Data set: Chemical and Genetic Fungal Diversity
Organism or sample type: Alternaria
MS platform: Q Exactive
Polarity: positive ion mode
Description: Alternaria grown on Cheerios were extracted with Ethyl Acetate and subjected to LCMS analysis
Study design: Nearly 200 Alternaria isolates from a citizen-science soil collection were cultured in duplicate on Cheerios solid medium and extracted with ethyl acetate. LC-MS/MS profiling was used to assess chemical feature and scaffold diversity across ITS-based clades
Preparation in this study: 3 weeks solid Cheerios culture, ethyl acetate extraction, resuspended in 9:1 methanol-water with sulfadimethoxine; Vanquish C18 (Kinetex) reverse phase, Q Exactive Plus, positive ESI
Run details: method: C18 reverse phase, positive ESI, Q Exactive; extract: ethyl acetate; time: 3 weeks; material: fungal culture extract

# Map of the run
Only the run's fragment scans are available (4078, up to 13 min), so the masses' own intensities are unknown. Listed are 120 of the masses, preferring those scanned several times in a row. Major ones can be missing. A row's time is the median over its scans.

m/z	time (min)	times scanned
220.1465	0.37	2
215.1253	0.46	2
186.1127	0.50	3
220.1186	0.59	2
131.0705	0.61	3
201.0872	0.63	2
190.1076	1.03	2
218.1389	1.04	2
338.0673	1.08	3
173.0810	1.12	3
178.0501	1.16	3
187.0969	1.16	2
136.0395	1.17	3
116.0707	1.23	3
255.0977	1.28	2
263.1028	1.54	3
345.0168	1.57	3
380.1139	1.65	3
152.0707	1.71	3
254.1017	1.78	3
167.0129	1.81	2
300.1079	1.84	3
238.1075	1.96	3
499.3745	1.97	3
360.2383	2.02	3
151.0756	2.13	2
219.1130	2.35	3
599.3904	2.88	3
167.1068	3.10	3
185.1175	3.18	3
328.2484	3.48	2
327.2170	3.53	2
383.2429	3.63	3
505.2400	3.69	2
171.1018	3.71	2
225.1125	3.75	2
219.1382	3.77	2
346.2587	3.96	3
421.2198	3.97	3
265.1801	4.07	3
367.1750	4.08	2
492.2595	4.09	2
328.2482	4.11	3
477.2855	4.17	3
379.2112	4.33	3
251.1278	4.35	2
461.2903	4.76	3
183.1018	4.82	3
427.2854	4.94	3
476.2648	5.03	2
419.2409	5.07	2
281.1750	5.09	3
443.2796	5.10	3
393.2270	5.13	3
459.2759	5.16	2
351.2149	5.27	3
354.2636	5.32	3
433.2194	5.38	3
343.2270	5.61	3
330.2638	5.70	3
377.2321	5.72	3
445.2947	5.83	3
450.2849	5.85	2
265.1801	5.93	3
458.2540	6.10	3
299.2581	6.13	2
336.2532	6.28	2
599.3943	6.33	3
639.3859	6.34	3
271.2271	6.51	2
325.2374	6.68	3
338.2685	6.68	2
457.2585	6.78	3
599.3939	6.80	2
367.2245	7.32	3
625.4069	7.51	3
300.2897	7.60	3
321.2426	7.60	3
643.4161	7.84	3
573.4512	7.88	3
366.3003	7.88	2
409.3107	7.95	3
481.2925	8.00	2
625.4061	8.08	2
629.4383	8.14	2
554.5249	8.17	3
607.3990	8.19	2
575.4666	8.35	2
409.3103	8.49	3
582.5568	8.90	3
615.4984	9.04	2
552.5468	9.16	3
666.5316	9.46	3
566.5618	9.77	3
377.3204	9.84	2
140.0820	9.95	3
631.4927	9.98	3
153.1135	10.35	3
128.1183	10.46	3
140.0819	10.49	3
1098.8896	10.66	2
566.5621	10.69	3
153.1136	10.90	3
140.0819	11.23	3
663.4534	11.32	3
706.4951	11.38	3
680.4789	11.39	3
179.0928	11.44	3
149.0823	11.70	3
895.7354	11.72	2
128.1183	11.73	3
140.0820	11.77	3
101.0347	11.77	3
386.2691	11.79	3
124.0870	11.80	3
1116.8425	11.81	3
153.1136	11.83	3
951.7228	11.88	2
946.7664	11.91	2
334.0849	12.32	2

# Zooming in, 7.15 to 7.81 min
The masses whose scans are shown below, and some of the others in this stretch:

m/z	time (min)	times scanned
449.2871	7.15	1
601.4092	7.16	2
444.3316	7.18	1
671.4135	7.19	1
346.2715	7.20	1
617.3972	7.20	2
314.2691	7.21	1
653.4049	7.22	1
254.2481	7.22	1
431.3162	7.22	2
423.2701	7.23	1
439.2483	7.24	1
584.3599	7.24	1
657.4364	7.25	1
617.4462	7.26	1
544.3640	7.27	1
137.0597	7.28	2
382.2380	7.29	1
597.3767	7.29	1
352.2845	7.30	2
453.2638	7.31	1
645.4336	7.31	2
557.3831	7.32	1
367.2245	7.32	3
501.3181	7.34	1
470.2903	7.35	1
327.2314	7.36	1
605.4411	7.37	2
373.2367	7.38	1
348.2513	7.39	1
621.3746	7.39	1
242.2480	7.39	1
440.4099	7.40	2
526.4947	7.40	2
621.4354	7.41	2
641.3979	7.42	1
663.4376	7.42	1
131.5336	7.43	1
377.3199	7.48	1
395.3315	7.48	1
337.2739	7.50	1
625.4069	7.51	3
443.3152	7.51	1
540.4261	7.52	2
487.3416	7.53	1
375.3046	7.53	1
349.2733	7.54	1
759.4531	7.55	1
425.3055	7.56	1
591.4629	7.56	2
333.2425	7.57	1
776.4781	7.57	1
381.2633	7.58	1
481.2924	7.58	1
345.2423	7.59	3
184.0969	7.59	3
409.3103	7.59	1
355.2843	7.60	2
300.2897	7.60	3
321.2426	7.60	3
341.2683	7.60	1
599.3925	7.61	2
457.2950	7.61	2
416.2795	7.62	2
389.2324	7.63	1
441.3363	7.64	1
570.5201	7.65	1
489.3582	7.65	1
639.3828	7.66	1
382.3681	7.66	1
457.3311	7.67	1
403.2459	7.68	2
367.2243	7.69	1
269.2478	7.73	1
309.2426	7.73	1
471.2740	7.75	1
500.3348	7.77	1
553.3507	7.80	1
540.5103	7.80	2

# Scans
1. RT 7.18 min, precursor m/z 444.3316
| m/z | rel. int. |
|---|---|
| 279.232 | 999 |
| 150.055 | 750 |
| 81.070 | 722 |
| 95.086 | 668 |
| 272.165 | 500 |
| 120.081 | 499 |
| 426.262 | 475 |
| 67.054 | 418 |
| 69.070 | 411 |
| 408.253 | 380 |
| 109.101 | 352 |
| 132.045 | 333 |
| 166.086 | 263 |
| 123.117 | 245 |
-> Ion formula C24H46NO6+; adduct and structure open.

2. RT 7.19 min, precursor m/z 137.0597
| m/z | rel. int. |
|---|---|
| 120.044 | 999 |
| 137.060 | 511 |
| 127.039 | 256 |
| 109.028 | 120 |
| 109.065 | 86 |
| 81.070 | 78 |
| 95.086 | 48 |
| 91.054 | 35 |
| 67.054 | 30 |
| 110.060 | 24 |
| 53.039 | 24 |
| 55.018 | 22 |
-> Losses from the precursor: C2H4 to 109.028. Ion formula C8H9O2+; adduct and structure open.

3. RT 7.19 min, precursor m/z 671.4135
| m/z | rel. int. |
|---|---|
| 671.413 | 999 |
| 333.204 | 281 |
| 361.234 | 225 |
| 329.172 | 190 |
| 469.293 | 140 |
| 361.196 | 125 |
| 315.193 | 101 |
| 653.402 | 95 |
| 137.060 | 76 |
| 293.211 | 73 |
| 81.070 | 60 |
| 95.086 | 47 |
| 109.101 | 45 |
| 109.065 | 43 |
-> Losses from the precursor: H2O to 653.402. Tentative composition C37H60NaO9+.

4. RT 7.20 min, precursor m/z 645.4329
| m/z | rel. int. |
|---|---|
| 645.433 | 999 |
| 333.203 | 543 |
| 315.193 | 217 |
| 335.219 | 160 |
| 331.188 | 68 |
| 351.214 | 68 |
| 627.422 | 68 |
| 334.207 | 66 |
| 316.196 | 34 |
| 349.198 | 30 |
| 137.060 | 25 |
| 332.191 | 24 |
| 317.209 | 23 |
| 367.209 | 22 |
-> Likely formula C36H62O8 ([M+Na]+, ion C36H62NaO8+).

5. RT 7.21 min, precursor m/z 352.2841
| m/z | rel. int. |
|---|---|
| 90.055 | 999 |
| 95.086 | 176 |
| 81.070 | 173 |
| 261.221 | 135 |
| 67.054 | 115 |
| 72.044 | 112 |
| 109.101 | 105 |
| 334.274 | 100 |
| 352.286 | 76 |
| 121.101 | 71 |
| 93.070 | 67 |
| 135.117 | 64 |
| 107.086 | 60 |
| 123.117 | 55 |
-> Likely formula C21H37NO3 ([M+H]+, ion C21H38NO3+).

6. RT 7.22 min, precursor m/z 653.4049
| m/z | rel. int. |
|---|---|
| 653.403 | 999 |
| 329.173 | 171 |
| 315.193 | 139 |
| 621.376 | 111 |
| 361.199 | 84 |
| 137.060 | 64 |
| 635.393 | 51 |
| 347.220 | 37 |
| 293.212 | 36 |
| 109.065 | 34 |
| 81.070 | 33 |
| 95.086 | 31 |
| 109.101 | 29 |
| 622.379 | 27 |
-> Likely formula C37H58O8 ([M+Na]+, ion C37H58NaO8+).

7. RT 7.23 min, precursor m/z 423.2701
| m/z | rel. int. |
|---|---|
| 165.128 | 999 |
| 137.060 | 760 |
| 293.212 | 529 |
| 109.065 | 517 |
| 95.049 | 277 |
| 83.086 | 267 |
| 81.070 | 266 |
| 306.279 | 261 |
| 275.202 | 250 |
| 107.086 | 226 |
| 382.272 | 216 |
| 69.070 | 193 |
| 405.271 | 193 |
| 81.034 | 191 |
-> Low-mass fragments fit 165.128 C11H17O+, 137.060 C8H9O2+, 109.065 C7H9O+, 95.049 C6H7O+, 83.086 C6H11+. Tentative formulas, best first: C19H39N2O8+, score 0.32. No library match.

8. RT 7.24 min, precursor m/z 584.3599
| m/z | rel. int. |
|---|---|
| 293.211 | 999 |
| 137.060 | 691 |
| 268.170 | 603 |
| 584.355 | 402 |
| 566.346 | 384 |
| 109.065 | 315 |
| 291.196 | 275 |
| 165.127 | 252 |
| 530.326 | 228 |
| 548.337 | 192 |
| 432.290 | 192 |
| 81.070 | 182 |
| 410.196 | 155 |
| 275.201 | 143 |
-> Tentative composition C34H50NO7+.

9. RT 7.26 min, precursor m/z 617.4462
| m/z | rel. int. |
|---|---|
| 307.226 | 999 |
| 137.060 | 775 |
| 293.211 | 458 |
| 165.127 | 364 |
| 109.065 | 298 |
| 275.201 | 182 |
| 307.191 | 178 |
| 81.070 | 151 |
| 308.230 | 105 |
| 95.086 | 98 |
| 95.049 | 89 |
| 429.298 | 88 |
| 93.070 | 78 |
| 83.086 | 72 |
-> Low-mass fragments fit 165.127 C11H17O+, 137.060 C8H9O2+, 109.065 C7H9O+, 95.086 C7H11+, 81.070 C6H9+. No confident formula. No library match.

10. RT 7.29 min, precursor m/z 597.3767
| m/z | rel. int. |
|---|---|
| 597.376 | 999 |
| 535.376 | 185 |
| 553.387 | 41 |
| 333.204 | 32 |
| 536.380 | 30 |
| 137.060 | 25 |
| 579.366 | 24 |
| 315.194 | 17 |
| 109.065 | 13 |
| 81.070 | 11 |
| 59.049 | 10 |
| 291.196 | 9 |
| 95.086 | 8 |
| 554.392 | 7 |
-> Likely formula C34H54O7 ([M+Na]+, ion C34H54NaO7+).

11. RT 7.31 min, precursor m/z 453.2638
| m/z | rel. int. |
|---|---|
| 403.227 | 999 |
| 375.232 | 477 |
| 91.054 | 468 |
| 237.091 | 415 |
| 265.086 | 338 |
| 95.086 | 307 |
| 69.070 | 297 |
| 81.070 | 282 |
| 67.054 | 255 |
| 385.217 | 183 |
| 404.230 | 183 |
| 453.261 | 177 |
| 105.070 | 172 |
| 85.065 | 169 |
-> Tentative composition C28H37O5+.

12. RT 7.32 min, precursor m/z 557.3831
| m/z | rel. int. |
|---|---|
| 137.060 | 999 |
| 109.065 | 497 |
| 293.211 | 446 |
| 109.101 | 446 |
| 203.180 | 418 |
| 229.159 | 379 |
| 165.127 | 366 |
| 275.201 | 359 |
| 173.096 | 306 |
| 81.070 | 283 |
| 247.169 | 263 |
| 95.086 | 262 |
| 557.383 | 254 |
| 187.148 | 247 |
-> Tentative composition C34H53O6+.

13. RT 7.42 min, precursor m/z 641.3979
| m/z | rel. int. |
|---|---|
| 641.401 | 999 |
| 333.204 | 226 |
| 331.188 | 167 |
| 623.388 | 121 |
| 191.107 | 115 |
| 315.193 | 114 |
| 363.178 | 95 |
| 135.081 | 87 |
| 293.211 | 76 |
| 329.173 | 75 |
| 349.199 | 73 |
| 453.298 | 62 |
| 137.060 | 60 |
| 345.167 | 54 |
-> Losses from the precursor: H2O to 623.388. Low-mass fragments fit 137.060 C8H9O2+, 135.081 C9H11O+. Tentative formulas, best first: C31H58N2NaO10+, score 0.73. If right, neutral C31H58N2O10, [M+Na]+. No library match.

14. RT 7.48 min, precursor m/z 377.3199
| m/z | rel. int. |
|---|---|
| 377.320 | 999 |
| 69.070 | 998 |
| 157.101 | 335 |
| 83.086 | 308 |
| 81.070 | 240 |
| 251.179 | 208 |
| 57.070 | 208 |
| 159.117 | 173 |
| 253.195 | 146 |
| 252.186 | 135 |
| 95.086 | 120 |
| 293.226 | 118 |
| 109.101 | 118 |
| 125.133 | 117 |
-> Ion formula C28H41+; adduct and structure open. Class: Steroids and steroid derivatives.

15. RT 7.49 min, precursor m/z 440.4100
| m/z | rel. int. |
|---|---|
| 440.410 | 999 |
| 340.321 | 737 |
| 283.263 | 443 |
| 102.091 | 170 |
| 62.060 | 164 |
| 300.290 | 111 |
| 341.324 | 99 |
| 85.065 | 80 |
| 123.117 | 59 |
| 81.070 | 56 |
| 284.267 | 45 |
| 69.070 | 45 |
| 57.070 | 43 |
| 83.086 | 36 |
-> Likely formula C27H53NO3 ([M+H]+, ion C27H54NO3+). Class: Fatty Acyls.
Ranked candidates for C27H53NO3 [M+H]+:
- CCCCCCCCCCCCCCCC(=O)OCCN1C(C)(C)CC(O)CC1(C)C (in silico): 20%
- something else: 80%

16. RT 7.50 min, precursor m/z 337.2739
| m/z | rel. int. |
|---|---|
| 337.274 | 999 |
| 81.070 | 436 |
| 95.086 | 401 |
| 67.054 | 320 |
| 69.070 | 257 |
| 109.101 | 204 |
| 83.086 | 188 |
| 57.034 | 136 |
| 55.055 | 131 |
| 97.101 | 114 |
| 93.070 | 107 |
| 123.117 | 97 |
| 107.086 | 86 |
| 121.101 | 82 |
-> Ion formula C21H37O3+; adduct and structure open.

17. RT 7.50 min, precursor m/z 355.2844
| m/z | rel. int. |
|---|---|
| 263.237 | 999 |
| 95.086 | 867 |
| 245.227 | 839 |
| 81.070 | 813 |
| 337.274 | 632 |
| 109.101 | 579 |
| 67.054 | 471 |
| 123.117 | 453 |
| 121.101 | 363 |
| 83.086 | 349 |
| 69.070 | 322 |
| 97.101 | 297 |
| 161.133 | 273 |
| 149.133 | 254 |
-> Losses from the precursor: H2O to 337.274. Likely formula C21H38O4 ([M+H]+, ion C21H39O4+).

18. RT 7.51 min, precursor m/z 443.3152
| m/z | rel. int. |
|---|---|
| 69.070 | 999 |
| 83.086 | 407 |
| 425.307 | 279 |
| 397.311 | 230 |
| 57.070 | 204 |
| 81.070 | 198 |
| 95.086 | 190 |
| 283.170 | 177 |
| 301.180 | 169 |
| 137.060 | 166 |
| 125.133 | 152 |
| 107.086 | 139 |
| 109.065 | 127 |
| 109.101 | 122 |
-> Ion formula C28H43O4+; adduct and structure open.

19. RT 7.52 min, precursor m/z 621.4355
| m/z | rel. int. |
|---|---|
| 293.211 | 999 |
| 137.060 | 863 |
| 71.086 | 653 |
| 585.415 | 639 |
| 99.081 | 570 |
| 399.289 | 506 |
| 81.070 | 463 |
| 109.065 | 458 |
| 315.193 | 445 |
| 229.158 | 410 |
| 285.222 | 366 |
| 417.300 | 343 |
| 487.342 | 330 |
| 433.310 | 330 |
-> Losses from the precursor: 2 H2O to 585.415. Tentative composition C36H61O8+. Another ion of the same compound would help confirm this.

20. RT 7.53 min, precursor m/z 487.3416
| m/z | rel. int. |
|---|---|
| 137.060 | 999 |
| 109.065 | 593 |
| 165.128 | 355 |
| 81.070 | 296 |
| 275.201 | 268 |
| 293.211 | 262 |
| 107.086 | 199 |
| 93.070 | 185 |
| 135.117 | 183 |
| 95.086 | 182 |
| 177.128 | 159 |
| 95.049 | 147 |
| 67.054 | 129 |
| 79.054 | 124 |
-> Ion formula C30H47O5+; adduct and structure open.

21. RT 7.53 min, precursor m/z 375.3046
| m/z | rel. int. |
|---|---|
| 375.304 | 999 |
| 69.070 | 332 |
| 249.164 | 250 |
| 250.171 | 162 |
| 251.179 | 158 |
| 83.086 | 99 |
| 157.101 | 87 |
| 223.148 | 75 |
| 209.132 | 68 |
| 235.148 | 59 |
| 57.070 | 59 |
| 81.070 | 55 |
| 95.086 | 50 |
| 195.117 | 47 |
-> Ion formula C28H39+; adduct and structure open.

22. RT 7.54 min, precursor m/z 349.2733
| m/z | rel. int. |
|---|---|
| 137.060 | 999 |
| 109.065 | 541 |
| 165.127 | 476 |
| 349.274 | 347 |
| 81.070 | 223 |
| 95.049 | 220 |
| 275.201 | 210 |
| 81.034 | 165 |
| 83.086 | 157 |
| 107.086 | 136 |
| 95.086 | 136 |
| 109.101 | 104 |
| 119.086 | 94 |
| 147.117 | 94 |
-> Formula only (level 4): C22H36O3, [M+H]+.

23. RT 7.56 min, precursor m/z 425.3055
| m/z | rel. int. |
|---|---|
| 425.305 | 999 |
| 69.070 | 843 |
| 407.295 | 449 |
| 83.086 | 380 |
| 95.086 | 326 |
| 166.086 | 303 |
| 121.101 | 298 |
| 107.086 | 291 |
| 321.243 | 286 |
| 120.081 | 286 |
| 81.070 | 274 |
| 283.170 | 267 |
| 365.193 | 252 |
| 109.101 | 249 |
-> Level 4: C28H41O3+.

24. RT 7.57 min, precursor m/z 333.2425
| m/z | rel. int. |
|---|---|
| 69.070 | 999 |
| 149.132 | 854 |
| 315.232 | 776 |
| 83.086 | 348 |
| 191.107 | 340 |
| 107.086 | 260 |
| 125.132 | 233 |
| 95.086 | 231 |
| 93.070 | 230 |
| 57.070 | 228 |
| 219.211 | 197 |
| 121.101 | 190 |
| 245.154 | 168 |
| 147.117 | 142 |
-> Ion formula C21H33O3+; adduct and structure open. Class: Prenol lipids.

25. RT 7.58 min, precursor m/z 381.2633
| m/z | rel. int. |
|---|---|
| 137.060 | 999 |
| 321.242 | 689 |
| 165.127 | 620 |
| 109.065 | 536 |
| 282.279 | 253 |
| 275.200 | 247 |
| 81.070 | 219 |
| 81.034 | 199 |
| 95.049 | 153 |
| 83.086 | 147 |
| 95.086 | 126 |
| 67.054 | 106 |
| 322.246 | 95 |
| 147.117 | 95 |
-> Losses from the precursor: C2H4O2 to 321.242. Likely formula C22H36O5 ([M+H]+, ion C22H37O5+).

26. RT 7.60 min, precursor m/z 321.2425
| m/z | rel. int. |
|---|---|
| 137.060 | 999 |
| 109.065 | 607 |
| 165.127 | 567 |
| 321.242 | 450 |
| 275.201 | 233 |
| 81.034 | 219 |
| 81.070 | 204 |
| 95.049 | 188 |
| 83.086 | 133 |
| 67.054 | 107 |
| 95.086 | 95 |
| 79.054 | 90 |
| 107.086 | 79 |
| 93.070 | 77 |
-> Ion formula C20H33O3+; adduct and structure open.

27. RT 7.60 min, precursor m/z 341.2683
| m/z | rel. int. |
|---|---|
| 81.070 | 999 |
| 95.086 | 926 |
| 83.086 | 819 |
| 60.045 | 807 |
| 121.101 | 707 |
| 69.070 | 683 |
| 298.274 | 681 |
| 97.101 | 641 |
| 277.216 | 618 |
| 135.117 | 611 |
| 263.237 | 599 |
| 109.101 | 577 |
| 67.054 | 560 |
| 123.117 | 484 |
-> Ion formula C20H37O4+; adduct and structure open.

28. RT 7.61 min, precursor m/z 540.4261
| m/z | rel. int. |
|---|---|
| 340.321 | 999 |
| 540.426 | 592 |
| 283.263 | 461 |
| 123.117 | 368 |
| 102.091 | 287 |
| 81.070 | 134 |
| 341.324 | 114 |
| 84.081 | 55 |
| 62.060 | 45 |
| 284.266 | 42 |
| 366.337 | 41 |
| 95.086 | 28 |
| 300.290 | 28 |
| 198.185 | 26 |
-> Ion formula C31H58NO6+; adduct and structure open. Class: Fatty Acyls.

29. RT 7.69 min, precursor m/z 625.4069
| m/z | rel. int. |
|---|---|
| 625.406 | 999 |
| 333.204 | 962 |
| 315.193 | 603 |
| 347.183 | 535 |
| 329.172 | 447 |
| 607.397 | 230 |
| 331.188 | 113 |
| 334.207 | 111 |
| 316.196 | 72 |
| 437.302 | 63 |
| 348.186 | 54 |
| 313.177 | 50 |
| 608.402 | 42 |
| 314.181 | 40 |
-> Losses from the precursor: H2O to 607.397. Likely formula C36H58O7 ([M+Na]+, ion C36H58NaO7+). A better scan would help confirm this.

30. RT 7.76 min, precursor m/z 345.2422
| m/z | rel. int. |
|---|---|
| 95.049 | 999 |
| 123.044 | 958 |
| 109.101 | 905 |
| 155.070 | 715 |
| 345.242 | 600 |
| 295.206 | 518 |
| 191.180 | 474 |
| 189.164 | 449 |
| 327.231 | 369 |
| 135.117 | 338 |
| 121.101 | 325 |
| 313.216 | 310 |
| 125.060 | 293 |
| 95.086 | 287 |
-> Ion formula C22H33O3+; adduct and structure open. Class: Prenol lipids.

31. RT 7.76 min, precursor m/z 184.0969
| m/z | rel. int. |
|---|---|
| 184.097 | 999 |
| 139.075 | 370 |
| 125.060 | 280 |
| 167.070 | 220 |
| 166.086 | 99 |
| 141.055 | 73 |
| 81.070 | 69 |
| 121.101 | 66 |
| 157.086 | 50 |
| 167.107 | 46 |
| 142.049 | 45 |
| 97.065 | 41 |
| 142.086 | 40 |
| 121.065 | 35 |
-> Likely formula C9H13NO3 ([M+H]+, ion C9H14NO3+).
Ranked candidates for C9H13NO3 [M+H]+:
- 3-Aipta, CC(=O)C1=C(O)C(C(C)C)NC1=O: 15%
- something else: 85%

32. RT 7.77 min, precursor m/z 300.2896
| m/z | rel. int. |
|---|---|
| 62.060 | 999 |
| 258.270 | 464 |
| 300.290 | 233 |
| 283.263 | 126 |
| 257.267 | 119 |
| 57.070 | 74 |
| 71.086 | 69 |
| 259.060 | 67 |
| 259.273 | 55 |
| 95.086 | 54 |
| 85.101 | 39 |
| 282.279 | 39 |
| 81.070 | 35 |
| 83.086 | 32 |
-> N-acylethanolamine; NAE 16:0; C18H37NO2; [M+H]+.

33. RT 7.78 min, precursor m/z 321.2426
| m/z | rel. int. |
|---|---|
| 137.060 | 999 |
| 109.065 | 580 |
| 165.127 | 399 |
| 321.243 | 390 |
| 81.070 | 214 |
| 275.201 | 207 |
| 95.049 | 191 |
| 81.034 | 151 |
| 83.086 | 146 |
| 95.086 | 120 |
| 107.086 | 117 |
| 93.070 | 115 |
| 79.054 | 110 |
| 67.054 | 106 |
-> Ion formula C20H33O3+; adduct and structure open.

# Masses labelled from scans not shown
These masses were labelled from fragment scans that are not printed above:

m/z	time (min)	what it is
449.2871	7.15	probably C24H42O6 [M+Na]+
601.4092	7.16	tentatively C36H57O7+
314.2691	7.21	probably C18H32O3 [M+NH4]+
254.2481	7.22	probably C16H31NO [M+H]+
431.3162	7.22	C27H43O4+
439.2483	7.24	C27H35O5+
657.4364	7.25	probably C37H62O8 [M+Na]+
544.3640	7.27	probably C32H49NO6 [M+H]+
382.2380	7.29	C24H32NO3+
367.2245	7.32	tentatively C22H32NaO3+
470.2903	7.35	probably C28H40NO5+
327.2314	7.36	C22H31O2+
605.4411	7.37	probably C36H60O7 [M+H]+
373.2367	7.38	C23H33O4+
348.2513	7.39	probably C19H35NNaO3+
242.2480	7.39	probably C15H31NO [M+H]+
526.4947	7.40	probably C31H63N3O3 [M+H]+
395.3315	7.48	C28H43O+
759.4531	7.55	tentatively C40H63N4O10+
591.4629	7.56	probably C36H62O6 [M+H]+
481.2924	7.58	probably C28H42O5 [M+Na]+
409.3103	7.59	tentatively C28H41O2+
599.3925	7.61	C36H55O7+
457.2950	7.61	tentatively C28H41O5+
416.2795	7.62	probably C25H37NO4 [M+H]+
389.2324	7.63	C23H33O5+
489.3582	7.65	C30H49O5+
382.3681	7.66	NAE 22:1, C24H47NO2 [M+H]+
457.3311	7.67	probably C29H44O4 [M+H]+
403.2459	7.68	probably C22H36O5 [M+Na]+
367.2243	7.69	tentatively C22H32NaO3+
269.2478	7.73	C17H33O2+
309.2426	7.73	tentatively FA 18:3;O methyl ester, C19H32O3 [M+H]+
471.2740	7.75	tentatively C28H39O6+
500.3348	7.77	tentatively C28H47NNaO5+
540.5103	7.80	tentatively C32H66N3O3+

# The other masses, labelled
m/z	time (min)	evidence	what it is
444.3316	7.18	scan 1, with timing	probably [M+NH4]+ of the molecule that gives 449.2871 (C24H42O6)
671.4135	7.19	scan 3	tentatively C37H60NaO9+
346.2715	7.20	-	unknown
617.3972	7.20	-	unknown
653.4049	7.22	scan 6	probably C37H58O8 [M+Na]+
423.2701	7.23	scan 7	unknown
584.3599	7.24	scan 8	tentatively C34H50NO7+
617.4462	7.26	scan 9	unknown
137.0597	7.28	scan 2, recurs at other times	probably C8H9O2+ (perhaps background, or a peak's tail)
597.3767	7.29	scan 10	probably C34H54O7 [M+Na]+
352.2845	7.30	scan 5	probably C21H37NO3 [M+H]+
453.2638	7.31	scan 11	tentatively C28H37O5+
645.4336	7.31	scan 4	probably C36H62O8 [M+Na]+
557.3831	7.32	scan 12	tentatively C34H53O6+
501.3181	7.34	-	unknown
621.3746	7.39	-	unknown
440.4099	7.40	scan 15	probably C27H53NO3 [M+H]+
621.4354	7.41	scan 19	tentatively C36H61O8+
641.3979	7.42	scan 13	unknown
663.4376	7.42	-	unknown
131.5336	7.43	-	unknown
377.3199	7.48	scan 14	C28H41+
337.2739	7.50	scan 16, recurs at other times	C21H37O3+ (perhaps background, or a peak's tail)
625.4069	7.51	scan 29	probably C36H58O7 [M+Na]+
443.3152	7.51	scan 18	C28H43O4+
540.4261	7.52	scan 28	C31H58NO6+
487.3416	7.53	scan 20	C30H47O5+
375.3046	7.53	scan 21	C28H39+
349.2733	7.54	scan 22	probably C22H36O3 [M+H]+
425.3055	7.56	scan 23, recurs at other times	C28H41O3+ (perhaps background, or a peak's tail)
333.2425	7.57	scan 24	C21H33O3+
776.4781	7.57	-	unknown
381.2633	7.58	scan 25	probably C22H36O5 [M+H]+
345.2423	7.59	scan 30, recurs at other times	C22H33O3+ (perhaps background, or a peak's tail)
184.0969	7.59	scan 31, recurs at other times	probably C9H13NO3 [M+H]+ (perhaps background, or a peak's tail)
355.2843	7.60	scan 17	probably C21H38O4 [M+H]+
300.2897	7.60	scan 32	NAE 16:0, C18H37NO2 [M+H]+
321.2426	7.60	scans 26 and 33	C20H33O3+
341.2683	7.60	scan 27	C20H37O4+
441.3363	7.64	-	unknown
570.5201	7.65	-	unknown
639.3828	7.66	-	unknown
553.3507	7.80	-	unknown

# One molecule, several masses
- At 7.15 min, 2 masses probably come from one molecule, C24H42O6: 449.2871 [M+Na]+ and 444.3316 [M+NH4]+.